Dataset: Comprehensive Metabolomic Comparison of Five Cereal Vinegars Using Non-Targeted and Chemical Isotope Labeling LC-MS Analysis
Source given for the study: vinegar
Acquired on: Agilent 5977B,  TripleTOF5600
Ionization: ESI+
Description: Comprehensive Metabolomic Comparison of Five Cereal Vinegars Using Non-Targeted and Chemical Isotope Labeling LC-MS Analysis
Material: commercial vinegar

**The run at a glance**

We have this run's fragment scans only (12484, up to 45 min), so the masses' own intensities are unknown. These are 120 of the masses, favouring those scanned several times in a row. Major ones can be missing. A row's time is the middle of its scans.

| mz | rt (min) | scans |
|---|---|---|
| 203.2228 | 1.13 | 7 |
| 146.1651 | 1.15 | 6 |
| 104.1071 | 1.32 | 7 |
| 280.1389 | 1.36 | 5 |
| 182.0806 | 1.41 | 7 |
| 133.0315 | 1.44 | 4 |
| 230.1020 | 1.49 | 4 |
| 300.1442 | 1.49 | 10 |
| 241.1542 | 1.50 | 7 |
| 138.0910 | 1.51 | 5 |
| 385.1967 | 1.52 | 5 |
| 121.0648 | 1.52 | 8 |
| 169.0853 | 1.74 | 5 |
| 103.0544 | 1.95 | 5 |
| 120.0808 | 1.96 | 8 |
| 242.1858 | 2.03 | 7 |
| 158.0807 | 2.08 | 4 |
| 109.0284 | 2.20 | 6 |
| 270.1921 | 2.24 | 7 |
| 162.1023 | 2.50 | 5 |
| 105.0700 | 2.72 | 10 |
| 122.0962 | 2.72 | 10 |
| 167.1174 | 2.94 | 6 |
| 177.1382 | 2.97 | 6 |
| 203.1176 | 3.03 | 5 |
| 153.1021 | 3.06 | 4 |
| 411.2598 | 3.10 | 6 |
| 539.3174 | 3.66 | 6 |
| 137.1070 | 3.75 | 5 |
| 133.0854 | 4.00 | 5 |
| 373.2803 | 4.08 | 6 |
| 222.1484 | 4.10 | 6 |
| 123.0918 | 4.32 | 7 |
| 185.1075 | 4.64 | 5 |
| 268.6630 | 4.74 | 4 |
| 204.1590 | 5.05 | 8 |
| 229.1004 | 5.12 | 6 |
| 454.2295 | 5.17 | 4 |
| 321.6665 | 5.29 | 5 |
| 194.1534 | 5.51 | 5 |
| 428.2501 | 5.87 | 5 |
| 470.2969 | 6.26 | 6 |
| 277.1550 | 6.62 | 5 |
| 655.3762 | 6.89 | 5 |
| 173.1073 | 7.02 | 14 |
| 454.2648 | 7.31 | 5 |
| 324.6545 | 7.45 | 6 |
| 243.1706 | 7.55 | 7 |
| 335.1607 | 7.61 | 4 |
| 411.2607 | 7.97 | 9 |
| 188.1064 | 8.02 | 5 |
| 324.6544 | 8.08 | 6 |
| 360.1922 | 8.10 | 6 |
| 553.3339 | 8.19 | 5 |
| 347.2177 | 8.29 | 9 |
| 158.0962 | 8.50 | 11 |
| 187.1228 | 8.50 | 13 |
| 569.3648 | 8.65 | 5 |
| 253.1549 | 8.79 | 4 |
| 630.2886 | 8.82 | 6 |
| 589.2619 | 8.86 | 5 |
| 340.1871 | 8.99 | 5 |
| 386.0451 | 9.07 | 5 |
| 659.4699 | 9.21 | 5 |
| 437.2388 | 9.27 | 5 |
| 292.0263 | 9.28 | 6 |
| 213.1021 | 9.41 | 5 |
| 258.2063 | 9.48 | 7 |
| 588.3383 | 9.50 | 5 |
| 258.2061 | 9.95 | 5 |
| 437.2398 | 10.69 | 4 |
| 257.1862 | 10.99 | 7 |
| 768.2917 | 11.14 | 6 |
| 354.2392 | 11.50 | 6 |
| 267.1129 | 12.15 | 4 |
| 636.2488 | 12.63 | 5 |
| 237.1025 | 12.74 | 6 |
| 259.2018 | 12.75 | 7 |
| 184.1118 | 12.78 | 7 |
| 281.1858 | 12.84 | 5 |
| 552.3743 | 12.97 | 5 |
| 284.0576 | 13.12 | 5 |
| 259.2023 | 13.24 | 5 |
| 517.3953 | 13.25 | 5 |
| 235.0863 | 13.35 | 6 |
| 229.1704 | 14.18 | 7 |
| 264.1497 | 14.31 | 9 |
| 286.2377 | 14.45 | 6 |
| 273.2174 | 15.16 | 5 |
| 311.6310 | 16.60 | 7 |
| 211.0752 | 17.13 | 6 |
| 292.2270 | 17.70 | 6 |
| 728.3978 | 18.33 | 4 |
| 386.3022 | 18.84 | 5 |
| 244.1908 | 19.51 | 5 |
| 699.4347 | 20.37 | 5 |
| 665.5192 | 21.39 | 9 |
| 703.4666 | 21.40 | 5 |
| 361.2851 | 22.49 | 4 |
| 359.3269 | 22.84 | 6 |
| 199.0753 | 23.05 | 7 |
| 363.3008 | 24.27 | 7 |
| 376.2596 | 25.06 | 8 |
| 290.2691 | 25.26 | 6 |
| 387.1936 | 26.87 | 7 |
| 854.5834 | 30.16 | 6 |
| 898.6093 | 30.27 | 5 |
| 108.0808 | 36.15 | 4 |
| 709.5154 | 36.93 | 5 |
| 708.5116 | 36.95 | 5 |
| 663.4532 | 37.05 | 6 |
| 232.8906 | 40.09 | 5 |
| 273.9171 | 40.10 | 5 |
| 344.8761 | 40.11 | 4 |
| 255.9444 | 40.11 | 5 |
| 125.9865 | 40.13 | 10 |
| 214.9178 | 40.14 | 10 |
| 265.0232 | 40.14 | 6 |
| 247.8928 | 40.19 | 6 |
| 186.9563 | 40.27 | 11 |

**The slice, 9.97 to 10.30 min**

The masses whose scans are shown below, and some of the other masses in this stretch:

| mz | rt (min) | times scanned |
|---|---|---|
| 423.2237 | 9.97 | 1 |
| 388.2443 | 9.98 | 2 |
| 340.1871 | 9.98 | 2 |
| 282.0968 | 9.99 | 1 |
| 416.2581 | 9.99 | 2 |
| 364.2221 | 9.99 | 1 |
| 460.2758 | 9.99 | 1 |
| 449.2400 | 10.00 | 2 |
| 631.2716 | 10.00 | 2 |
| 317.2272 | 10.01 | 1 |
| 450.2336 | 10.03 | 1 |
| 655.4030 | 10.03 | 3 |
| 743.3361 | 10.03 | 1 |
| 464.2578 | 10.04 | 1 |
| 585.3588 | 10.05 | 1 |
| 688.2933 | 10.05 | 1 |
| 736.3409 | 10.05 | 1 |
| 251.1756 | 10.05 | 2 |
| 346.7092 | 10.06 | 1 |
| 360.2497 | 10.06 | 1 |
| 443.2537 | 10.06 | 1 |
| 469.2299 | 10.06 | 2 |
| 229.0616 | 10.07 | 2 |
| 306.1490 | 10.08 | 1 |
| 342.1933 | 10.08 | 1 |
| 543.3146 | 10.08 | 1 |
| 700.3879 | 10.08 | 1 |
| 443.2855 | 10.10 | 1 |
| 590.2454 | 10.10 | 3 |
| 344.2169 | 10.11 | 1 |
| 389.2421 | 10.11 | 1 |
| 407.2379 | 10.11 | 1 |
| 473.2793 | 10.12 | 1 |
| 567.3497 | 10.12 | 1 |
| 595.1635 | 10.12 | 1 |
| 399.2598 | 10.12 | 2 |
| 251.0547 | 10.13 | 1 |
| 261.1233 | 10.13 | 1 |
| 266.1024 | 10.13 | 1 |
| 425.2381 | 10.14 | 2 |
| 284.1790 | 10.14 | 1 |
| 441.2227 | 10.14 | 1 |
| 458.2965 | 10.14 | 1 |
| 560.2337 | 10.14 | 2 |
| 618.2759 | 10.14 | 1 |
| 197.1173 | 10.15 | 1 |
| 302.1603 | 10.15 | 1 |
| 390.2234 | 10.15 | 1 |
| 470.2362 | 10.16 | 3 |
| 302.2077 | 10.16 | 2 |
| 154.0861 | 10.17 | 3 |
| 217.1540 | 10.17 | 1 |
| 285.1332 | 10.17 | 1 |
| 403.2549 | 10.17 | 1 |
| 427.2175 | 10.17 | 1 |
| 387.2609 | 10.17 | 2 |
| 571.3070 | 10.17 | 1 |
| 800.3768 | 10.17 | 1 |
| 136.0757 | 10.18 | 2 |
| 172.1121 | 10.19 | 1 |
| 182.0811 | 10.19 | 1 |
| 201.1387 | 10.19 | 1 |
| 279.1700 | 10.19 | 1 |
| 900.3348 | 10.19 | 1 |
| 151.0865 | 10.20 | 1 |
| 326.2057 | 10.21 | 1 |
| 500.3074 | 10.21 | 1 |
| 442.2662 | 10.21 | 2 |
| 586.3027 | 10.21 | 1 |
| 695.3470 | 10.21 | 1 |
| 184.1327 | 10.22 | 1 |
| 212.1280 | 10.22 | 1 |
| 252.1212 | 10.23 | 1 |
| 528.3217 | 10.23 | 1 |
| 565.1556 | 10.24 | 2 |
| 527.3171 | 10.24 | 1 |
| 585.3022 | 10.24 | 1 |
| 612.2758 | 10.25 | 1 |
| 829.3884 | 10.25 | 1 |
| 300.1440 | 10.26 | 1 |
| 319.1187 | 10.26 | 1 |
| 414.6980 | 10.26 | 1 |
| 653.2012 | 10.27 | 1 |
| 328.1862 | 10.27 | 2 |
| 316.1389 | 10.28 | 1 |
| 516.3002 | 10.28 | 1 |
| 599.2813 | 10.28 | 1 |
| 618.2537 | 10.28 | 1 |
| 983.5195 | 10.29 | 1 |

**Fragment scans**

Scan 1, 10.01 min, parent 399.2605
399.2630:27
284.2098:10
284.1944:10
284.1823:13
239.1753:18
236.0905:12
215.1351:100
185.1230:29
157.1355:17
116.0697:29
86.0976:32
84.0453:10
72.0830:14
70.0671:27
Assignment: Ion formula C19H35N4O5+; adduct and structure open. This scan alone may not settle the call.

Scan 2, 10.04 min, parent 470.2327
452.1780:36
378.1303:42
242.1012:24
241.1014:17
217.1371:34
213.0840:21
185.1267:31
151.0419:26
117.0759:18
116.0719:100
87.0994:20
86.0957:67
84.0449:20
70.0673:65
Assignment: Ion formula C21H33N4O8+; adduct and structure open. The selected precursor is its M+1 isotope peak. Confidence 0.93.

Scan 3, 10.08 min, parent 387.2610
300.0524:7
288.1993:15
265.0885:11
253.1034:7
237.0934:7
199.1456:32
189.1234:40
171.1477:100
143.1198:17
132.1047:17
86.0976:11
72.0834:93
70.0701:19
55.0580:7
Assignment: Best ion formula, uncertain: C18H35N4O5+. This scan alone may not settle the call.

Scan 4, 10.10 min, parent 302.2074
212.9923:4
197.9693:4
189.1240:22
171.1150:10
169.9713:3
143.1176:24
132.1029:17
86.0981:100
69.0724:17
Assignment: Ion formula C14H28N3O4+; adduct and structure open. This scan alone may not settle the call. Some main peaks are unassigned, so the spectrum may be mixed.

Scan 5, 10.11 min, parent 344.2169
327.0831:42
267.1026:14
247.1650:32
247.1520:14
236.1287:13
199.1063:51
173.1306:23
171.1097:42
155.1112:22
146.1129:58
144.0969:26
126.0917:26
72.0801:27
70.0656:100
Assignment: Ion C16H30N3O5+, likely [M+H]+ of C16H29N3O5; structure open. Confidence 0.89.
Peaks:
- m/z 247.1650 C11H23N2O4+ (C5H7NO lost)
- m/z 236.1287 C13H18NO3+
- m/z 199.1063 C9H15N2O3+
- m/z 126.0917 C7H12NO+
- m/z 72.0801 C4H10N+
- m/z 70.0656 C4H8N+

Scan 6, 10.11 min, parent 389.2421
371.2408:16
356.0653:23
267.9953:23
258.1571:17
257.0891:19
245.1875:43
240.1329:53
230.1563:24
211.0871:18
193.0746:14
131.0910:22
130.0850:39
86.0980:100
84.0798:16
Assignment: By mass alone: 84.0798 C5H10N+.

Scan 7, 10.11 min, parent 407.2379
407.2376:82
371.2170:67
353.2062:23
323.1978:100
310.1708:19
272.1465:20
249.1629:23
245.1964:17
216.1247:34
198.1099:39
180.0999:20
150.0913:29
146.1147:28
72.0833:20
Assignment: Losses from the precursor: 2 H2O to 371.2170, 3 H2O to 353.2062.

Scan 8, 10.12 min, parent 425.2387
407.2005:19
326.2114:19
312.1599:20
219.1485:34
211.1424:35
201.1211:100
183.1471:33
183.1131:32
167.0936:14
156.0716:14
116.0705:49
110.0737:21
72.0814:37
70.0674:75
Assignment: Ion formula C20H33N4O6+; adduct and structure open. This scan alone may not settle the call.

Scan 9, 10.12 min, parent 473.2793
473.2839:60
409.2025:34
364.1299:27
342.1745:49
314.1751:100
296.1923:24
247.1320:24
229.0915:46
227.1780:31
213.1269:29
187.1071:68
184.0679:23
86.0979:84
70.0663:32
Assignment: By mass alone: 70.0663 C4H8N+.

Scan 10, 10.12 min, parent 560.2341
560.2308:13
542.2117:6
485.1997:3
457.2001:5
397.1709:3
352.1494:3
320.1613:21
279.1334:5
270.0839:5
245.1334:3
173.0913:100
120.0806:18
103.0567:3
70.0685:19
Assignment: Ion C26H34N5O9+, likely [M+H]+ of C26H33N5O9; structure open. Confidence 0.75.
Structure candidates for C26H33N5O9 [M+H]+, most likely first:
- O=C(O)CCC(NC(=O)C1CCC(=O)N1)C(=O)NC(Cc1ccccc1)C(=O)N1CCCC1C(=O)NCC(=O)O (in silico): 21%
- something else: 79%
Peaks:
- m/z 560.2308 precursor
- m/z 457.2001 C24H29N2O7+
- m/z 320.1613 C16H22N3O4+
- m/z 279.1334 C14H19N2O4+
- m/z 173.0913 C7H13N2O3+
- m/z 120.0806 C8H10N+

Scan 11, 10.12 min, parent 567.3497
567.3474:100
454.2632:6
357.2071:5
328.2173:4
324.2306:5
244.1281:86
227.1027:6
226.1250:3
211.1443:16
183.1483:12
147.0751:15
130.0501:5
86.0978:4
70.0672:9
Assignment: Ion C27H47N6O7+, likely [M+H]+ of C27H46N6O7; structure open. Confidence 0.98.
Structure candidates for C27H46N6O7 [M+H]+, most likely first:
- CCC(C)C(NC(=O)C1CCCN1)C(=O)NC(CC(C)C)C(=O)N1CCCC1C(=O)NC(CCC(N)=O)C(=O)O (in silico): 9%
- CC(C)CC(N)C(=O)N1CCCC1C(=O)NC(CC(C)C)C(=O)N1CCCC1C(=O)NC(CCC(N)=O)C(=O)O (in silico): 3%
- something else: 88%
Peaks:
- m/z 567.3474 precursor
- m/z 454.2632 C21H36N5O6+
- m/z 328.2173 C11H30N5O6+
- m/z 211.1443 C11H19N2O2+
- m/z 183.1483 C10H19N2O+
- m/z 130.0501 C5H8NO3+

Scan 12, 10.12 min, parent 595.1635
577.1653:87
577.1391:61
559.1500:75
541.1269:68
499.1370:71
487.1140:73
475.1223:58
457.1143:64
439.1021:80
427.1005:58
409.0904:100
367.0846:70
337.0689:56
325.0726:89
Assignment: Ion formula C27H31O15+; adduct and structure open.

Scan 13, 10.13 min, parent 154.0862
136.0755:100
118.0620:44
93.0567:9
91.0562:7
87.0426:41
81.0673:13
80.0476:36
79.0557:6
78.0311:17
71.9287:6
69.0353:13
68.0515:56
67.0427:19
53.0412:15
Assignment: Ion formula C8H12NO2+; adduct and structure open. This ion alone may not settle the call.

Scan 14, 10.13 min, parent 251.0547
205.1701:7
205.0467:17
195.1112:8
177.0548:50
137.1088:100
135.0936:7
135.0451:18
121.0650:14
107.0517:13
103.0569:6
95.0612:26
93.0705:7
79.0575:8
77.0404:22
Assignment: Losses from the precursor: C2H2O3 to 177.0548. By mass alone: 95.0612 C5H7N2+, 93.0705 C7H9+.

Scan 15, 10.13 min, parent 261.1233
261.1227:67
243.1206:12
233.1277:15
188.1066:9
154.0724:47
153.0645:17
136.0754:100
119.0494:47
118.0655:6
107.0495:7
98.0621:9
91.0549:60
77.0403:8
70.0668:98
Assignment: Losses from the precursor: CO to 233.1277. By mass alone: 118.0655 C8H8N+, 91.0549 C7H7+.

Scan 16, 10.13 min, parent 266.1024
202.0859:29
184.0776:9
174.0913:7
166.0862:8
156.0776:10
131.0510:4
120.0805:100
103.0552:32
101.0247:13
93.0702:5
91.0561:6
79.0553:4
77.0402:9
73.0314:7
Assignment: [M+H]+ of C13H15NO5; best candidate, uncertain: N-succinyl-phenylalanine, O=C(O)CCC(=O)NC(Cc1ccccc1)C(=O)O. Confidence 0.67. Class: Carboxylic acids and derivatives.
Structure candidates for C13H15NO5 [M+H]+, most likely first:
- N-succinyl-phenylalanine, O=C(O)CCC(=O)NC(Cc1ccccc1)C(=O)O: 67%
- something else: 33%
Peaks:
- m/z 202.0859 C12H12NO2+ (CH2O2 + H2O lost)
- m/z 174.0913 C11H12NO+ (C2H4O4 lost)
- m/z 166.0862 C9H12NO2+
- m/z 120.0805 C8H10N+
- m/z 103.0552 C8H7+
- m/z 93.0702 C7H9+

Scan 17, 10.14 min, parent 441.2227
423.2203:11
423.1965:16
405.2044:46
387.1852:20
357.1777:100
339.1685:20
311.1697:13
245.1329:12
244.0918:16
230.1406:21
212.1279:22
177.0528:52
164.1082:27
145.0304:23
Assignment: Losses from the precursor: 2 H2O to 405.2044. By mass alone: 164.1082 C10H14NO+.

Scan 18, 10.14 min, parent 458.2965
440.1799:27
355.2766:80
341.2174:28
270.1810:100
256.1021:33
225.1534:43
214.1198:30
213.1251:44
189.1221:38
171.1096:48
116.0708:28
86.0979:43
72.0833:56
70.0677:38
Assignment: Best ion formula, uncertain: C21H40N5O6+.

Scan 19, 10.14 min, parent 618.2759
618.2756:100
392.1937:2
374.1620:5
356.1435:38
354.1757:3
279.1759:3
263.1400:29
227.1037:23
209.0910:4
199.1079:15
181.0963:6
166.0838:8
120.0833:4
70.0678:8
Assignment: Ion C29H40N5O10+, likely [M+H]+ of C29H39N5O10; structure open. Confidence 0.90.
Peaks:
- m/z 618.2756 precursor
- m/z 279.1759 C20H23O+
- m/z 263.1400 C14H19N2O3+
- m/z 227.1037 C10H15N2O4+
- m/z 199.1079 C9H15N2O3+
- m/z 181.0963 C9H13N2O2+

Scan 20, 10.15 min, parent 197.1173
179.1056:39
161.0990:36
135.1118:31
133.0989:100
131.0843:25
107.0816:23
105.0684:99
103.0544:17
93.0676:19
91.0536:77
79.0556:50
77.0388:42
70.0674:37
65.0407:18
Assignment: Ion formula C11H17O3+; adduct and structure open. This scan alone may not settle the call.

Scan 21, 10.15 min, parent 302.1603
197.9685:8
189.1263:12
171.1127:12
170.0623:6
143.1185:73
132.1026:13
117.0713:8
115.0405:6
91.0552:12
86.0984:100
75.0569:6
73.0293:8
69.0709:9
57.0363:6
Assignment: By mass alone: 143.1185 C7H15N2O+, 132.1026 C6H14NO2+, 91.0552 C7H7+, 73.0293 C3H5O2+, 69.0709 C5H9+.

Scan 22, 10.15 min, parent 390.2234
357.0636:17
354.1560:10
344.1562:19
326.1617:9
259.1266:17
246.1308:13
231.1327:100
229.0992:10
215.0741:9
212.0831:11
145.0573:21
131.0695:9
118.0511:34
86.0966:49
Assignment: Best ion formula, uncertain: C17H32N3O7+. Confidence 0.54.
Peaks:
- m/z 344.1562 C15H24N2O7+•
- m/z 326.1617 C16H24NO6+
- m/z 231.1327 C10H19N2O4+
- m/z 131.0695 C6H11O3+
- m/z 118.0511 C4H8NO3+
- m/z 86.0966 C5H12N+

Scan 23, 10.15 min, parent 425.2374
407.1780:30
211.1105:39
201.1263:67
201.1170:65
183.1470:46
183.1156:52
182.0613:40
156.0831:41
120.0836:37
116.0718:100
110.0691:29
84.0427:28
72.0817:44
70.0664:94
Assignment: Ion C20H33N4O6+, likely [M+H]+ of C20H32N4O6; structure open. This scan alone may not settle the call. Confidence 0.72.
Peaks:
- m/z 183.1156 C14H15+
- m/z 182.0613 C12H8NO+
- m/z 116.0718 C5H10NO2+
- m/z 72.0817 C4H10N+
- m/z 70.0664 C4H8N+

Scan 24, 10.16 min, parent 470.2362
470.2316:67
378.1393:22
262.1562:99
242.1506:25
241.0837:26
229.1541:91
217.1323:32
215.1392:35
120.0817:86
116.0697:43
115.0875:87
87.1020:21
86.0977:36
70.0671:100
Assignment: Best ion formula, uncertain: C21H33N4O8+. The selected precursor is its M+1 isotope peak. Confidence 0.50.

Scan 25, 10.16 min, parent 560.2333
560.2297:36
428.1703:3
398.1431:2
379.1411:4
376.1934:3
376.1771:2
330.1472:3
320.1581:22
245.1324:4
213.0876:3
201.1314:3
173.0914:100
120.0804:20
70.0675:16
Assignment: Ion C26H34N5O9+, likely [M+H]+ of C26H33N5O9; structure open. Confidence 0.76.
Structure candidates for C26H33N5O9 [M+H]+, most likely first:
- O=C(O)CCC(NC(=O)C1CCC(=O)N1)C(=O)NC(Cc1ccccc1)C(=O)N1CCCC1C(=O)NCC(=O)O (in silico): 21%
- something else: 79%
Peaks:
- m/z 560.2297 precursor
- m/z 173.0914 C7H13N2O3+
- m/z 120.0804 C8H10N+

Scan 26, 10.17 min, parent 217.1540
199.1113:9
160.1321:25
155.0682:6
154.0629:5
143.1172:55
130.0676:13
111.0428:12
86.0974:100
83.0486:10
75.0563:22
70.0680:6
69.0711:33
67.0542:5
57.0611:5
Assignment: Ion C10H21N2O3+, likely [M+H]+ of C10H20N2O3; structure open. Confidence 0.96.
Peaks:
- m/z 160.1321 C8H18NO2+ (C2H3NO lost)
- m/z 143.1172 C7H15N2O+ (C3H6O2 lost)
- m/z 86.0974 C5H12N+
- m/z 83.0486 C5H7O+
- m/z 75.0563 C2H7N2O+
- m/z 69.0711 C5H9+
- m/z 67.0542 C5H7+

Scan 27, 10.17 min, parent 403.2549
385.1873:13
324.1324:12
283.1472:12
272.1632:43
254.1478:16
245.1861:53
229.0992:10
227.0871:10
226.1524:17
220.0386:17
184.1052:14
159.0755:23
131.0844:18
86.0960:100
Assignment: Best ion formula, uncertain: C18H35N4O6+. Confidence 0.67.
Peaks:
- m/z 245.1861 C12H25N2O3+
- m/z 159.0755 C6H11N2O3+
- m/z 131.0844 C10H11+
- m/z 86.0960 C5H12N+

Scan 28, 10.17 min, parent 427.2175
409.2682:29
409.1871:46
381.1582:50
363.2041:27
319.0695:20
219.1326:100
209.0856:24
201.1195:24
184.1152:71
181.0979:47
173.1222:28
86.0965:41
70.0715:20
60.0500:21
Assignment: Best ion formula, uncertain: C19H31N4O7+. This scan alone may not settle the call.

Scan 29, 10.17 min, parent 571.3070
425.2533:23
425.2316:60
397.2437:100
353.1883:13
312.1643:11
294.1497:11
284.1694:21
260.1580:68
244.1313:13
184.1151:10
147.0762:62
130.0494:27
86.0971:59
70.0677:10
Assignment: By mass alone: 130.0494 C5H8NO3+, 86.0971 C5H12N+.

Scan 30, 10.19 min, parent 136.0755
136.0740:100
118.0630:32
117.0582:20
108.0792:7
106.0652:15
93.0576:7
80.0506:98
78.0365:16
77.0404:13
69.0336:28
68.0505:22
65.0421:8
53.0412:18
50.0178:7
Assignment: Losses from the precursor: CH2O to 106.0652. By mass alone: 106.0652 C7H8N+, 80.0506 C5H6N+, 68.0505 C4H6N+.

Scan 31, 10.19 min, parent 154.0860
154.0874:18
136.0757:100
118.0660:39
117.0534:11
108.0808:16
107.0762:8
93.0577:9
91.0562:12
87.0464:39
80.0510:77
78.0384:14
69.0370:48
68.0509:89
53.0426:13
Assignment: Ion formula C8H12NO2+; adduct and structure open. This ion alone may not settle the call.

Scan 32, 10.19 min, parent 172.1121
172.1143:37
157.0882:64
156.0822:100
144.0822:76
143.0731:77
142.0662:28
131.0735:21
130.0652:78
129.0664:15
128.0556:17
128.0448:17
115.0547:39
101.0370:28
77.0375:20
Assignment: Ion formula C12H14N+; adduct and structure open. Possibly formed in the source. Confidence 0.98.
Peaks:
- m/z 157.0882 C11H11N+•
- m/z 143.0731 C10H9N+•
- m/z 142.0662 C10H8N+ (C2H6 lost)
- m/z 131.0735 C9H9N+•
- m/z 130.0652 C9H8N+ (C3H6 lost)
- m/z 115.0547 C9H7+ (C3H7N lost)
- m/z 77.0375 C6H5+ (C6H9N lost)

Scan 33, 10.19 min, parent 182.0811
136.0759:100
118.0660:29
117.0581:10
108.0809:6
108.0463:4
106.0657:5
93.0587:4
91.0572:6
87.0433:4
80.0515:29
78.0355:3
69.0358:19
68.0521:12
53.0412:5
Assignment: Best ion formula, uncertain: C9H12NO3+. Possibly formed in the source. Confidence 0.54.
Peaks:
- m/z 136.0759 C8H10NO+ (CH2O2 lost)
- m/z 118.0660 C8H8N+ (CH2O2 + H2O lost)
- m/z 117.0581 C8H7N+•
- m/z 108.0809 C7H10N+ (C2H2O3 lost)
- m/z 106.0657 C7H8N+ (C2H4O3 lost)
- m/z 87.0433 C4H7O2+ (C5H5NO lost)

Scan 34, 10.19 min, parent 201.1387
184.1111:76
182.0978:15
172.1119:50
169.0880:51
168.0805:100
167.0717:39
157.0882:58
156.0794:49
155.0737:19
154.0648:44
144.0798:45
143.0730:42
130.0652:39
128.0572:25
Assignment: Ion C13H17N2+, likely [M+H]+ of C13H16N2; structure open. Confidence 0.99.
Peaks:
- m/z 184.1111 C13H14N+ (NH3 lost)
- m/z 172.1119 C12H14N+ (CH3N lost)
- m/z 169.0880 C12H11N+•
- m/z 157.0882 C11H11N+•
- m/z 155.0737 C11H9N+•
- m/z 144.0798 C10H10N+ (C3H7N lost)
- m/z 143.0730 C10H9N+•
- m/z 130.0652 C9H8N+ (C4H9N lost)

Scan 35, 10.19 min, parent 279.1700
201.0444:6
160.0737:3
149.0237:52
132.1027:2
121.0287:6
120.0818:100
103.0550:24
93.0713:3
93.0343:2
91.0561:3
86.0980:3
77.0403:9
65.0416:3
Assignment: Ion C15H23N2O3+, likely [M+H]+ of C15H22N2O3; structure open. Confidence 0.98.
Structure candidates for C15H22N2O3 [M+H]+, most likely first:
- H-Leu-Phe-OH, CC(C)CC(N)C(=O)NC(Cc1ccccc1)C(=O)O: 5%
- H-Phe-Leu-OH, CC(C)CC(NC(=O)C(N)Cc1ccccc1)C(=O)O: 5%
- something else: 90%
Peaks:
- m/z 149.0237 C8H5O3+
- m/z 121.0287 C7H5O2+
- m/z 120.0818 C8H10N+
- m/z 103.0550 C8H7+

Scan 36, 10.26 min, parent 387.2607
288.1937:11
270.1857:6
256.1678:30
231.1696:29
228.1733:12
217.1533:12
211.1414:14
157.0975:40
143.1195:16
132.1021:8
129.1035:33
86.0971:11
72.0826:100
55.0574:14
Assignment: Ion C18H35N4O5+, likely [M+H]+ of C18H34N4O5; structure open. Confidence 0.95.
Structure candidates for C18H34N4O5 [M+H]+, most likely first:
- CCC(C)C(NC(=O)C(NC(=O)C(NC(=O)CN)C(C)C)C(C)C)C(=O)O (in silico): 8%
- CC(C)CC(NC(=O)C(NC(=O)C(NC(=O)CN)C(C)C)C(C)C)C(=O)O (in silico): 3%
- something else: 89%
Peaks:
- m/z 231.1696 C11H23N2O3+
- m/z 228.1733 C16H22N+
- m/z 217.1533 C10H21N2O3+
- m/z 211.1414 C6H19N4O4+
- m/z 157.0975 C7H13N2O2+
- m/z 132.1021 C6H14NO2+
- m/z 129.1035 C6H13N2O+
- m/z 86.0971 C5H12N+

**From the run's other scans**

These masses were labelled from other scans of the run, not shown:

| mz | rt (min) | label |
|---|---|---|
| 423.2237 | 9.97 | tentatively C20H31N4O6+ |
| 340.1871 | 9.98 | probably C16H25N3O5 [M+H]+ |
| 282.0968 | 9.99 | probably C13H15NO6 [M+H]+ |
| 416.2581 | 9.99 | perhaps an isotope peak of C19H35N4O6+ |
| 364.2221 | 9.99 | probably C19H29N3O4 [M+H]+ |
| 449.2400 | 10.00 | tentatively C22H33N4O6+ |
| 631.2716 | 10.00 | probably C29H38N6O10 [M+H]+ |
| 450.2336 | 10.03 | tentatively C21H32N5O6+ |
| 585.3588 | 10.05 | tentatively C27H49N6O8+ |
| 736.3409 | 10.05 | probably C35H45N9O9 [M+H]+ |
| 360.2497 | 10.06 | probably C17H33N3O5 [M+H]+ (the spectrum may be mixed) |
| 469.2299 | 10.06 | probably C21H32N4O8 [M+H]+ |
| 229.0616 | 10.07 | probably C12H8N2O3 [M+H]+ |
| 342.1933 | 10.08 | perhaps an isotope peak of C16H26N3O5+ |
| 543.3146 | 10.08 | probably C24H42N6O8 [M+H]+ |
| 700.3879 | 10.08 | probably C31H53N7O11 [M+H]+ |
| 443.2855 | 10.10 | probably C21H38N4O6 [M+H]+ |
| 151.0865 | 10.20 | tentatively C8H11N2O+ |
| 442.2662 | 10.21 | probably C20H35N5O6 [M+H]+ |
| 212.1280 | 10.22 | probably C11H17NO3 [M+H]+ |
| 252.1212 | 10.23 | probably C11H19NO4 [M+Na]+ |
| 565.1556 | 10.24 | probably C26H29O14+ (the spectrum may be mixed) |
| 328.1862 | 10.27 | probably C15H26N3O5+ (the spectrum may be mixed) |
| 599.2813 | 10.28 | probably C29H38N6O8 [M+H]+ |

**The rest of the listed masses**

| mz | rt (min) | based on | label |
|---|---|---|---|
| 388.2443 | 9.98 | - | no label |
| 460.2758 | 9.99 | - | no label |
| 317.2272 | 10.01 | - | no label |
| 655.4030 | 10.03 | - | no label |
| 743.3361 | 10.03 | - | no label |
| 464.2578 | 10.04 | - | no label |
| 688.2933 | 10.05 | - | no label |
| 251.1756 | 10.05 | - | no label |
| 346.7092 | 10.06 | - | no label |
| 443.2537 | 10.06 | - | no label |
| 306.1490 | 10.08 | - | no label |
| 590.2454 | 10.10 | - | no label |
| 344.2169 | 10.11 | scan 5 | probably C16H29N3O5 [M+H]+ |
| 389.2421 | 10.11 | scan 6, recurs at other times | no label (perhaps background, or a peak's tail) |
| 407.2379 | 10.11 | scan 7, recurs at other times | no label (perhaps background, or a peak's tail) |
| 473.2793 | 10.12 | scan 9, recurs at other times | no label (perhaps background, or a peak's tail) |
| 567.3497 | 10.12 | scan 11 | probably C27H46N6O7 [M+H]+ |
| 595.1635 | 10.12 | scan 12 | probably C27H31O15+ |
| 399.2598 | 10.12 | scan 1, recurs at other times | probably C19H35N4O5+ (perhaps background, or a peak's tail) |
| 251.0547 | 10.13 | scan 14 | no label |
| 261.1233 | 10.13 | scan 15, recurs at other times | no label (perhaps background, or a peak's tail) |
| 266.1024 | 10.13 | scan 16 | tentatively N-succinyl-phenylalanine, C13H15NO5 [M+H]+ |
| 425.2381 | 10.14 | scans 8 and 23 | probably C20H32N4O6 [M+H]+ |
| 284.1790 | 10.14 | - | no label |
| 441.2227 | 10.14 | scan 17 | no label |
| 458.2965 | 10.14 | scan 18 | tentatively C21H40N5O6+ |
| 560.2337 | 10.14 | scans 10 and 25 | probably C26H33N5O9 [M+H]+ |
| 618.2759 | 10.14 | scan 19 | probably C29H39N5O10 [M+H]+ |
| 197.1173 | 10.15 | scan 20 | probably C11H17O3+ |
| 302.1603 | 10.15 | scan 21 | no label |
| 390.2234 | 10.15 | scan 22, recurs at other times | tentatively C17H32N3O7+ (perhaps background, or a peak's tail) |
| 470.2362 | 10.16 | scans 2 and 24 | perhaps an isotope peak of C21H33N4O8+ |
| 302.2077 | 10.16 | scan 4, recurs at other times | probably C14H28N3O4+ (the spectrum may be mixed) (perhaps background, or a peak's tail) |
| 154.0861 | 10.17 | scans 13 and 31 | probably C8H12NO2+ |
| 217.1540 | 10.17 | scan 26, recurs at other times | probably C10H20N2O3 [M+H]+ (perhaps background, or a peak's tail) |
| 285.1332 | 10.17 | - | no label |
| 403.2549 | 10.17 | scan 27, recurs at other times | tentatively C18H35N4O6+ (perhaps background, or a peak's tail) |
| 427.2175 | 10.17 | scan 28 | tentatively C19H31N4O7+ |
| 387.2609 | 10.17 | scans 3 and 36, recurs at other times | probably C18H34N4O5 [M+H]+ (perhaps background, or a peak's tail) |
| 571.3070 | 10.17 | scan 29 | no label |
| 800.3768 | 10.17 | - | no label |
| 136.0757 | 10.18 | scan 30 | no label |
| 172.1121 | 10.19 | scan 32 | probably C12H14N+ |
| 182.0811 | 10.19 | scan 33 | tentatively C9H12NO3+ |
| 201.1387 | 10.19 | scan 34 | probably C13H16N2 [M+H]+ |
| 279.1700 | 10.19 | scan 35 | probably C15H22N2O3 [M+H]+ |
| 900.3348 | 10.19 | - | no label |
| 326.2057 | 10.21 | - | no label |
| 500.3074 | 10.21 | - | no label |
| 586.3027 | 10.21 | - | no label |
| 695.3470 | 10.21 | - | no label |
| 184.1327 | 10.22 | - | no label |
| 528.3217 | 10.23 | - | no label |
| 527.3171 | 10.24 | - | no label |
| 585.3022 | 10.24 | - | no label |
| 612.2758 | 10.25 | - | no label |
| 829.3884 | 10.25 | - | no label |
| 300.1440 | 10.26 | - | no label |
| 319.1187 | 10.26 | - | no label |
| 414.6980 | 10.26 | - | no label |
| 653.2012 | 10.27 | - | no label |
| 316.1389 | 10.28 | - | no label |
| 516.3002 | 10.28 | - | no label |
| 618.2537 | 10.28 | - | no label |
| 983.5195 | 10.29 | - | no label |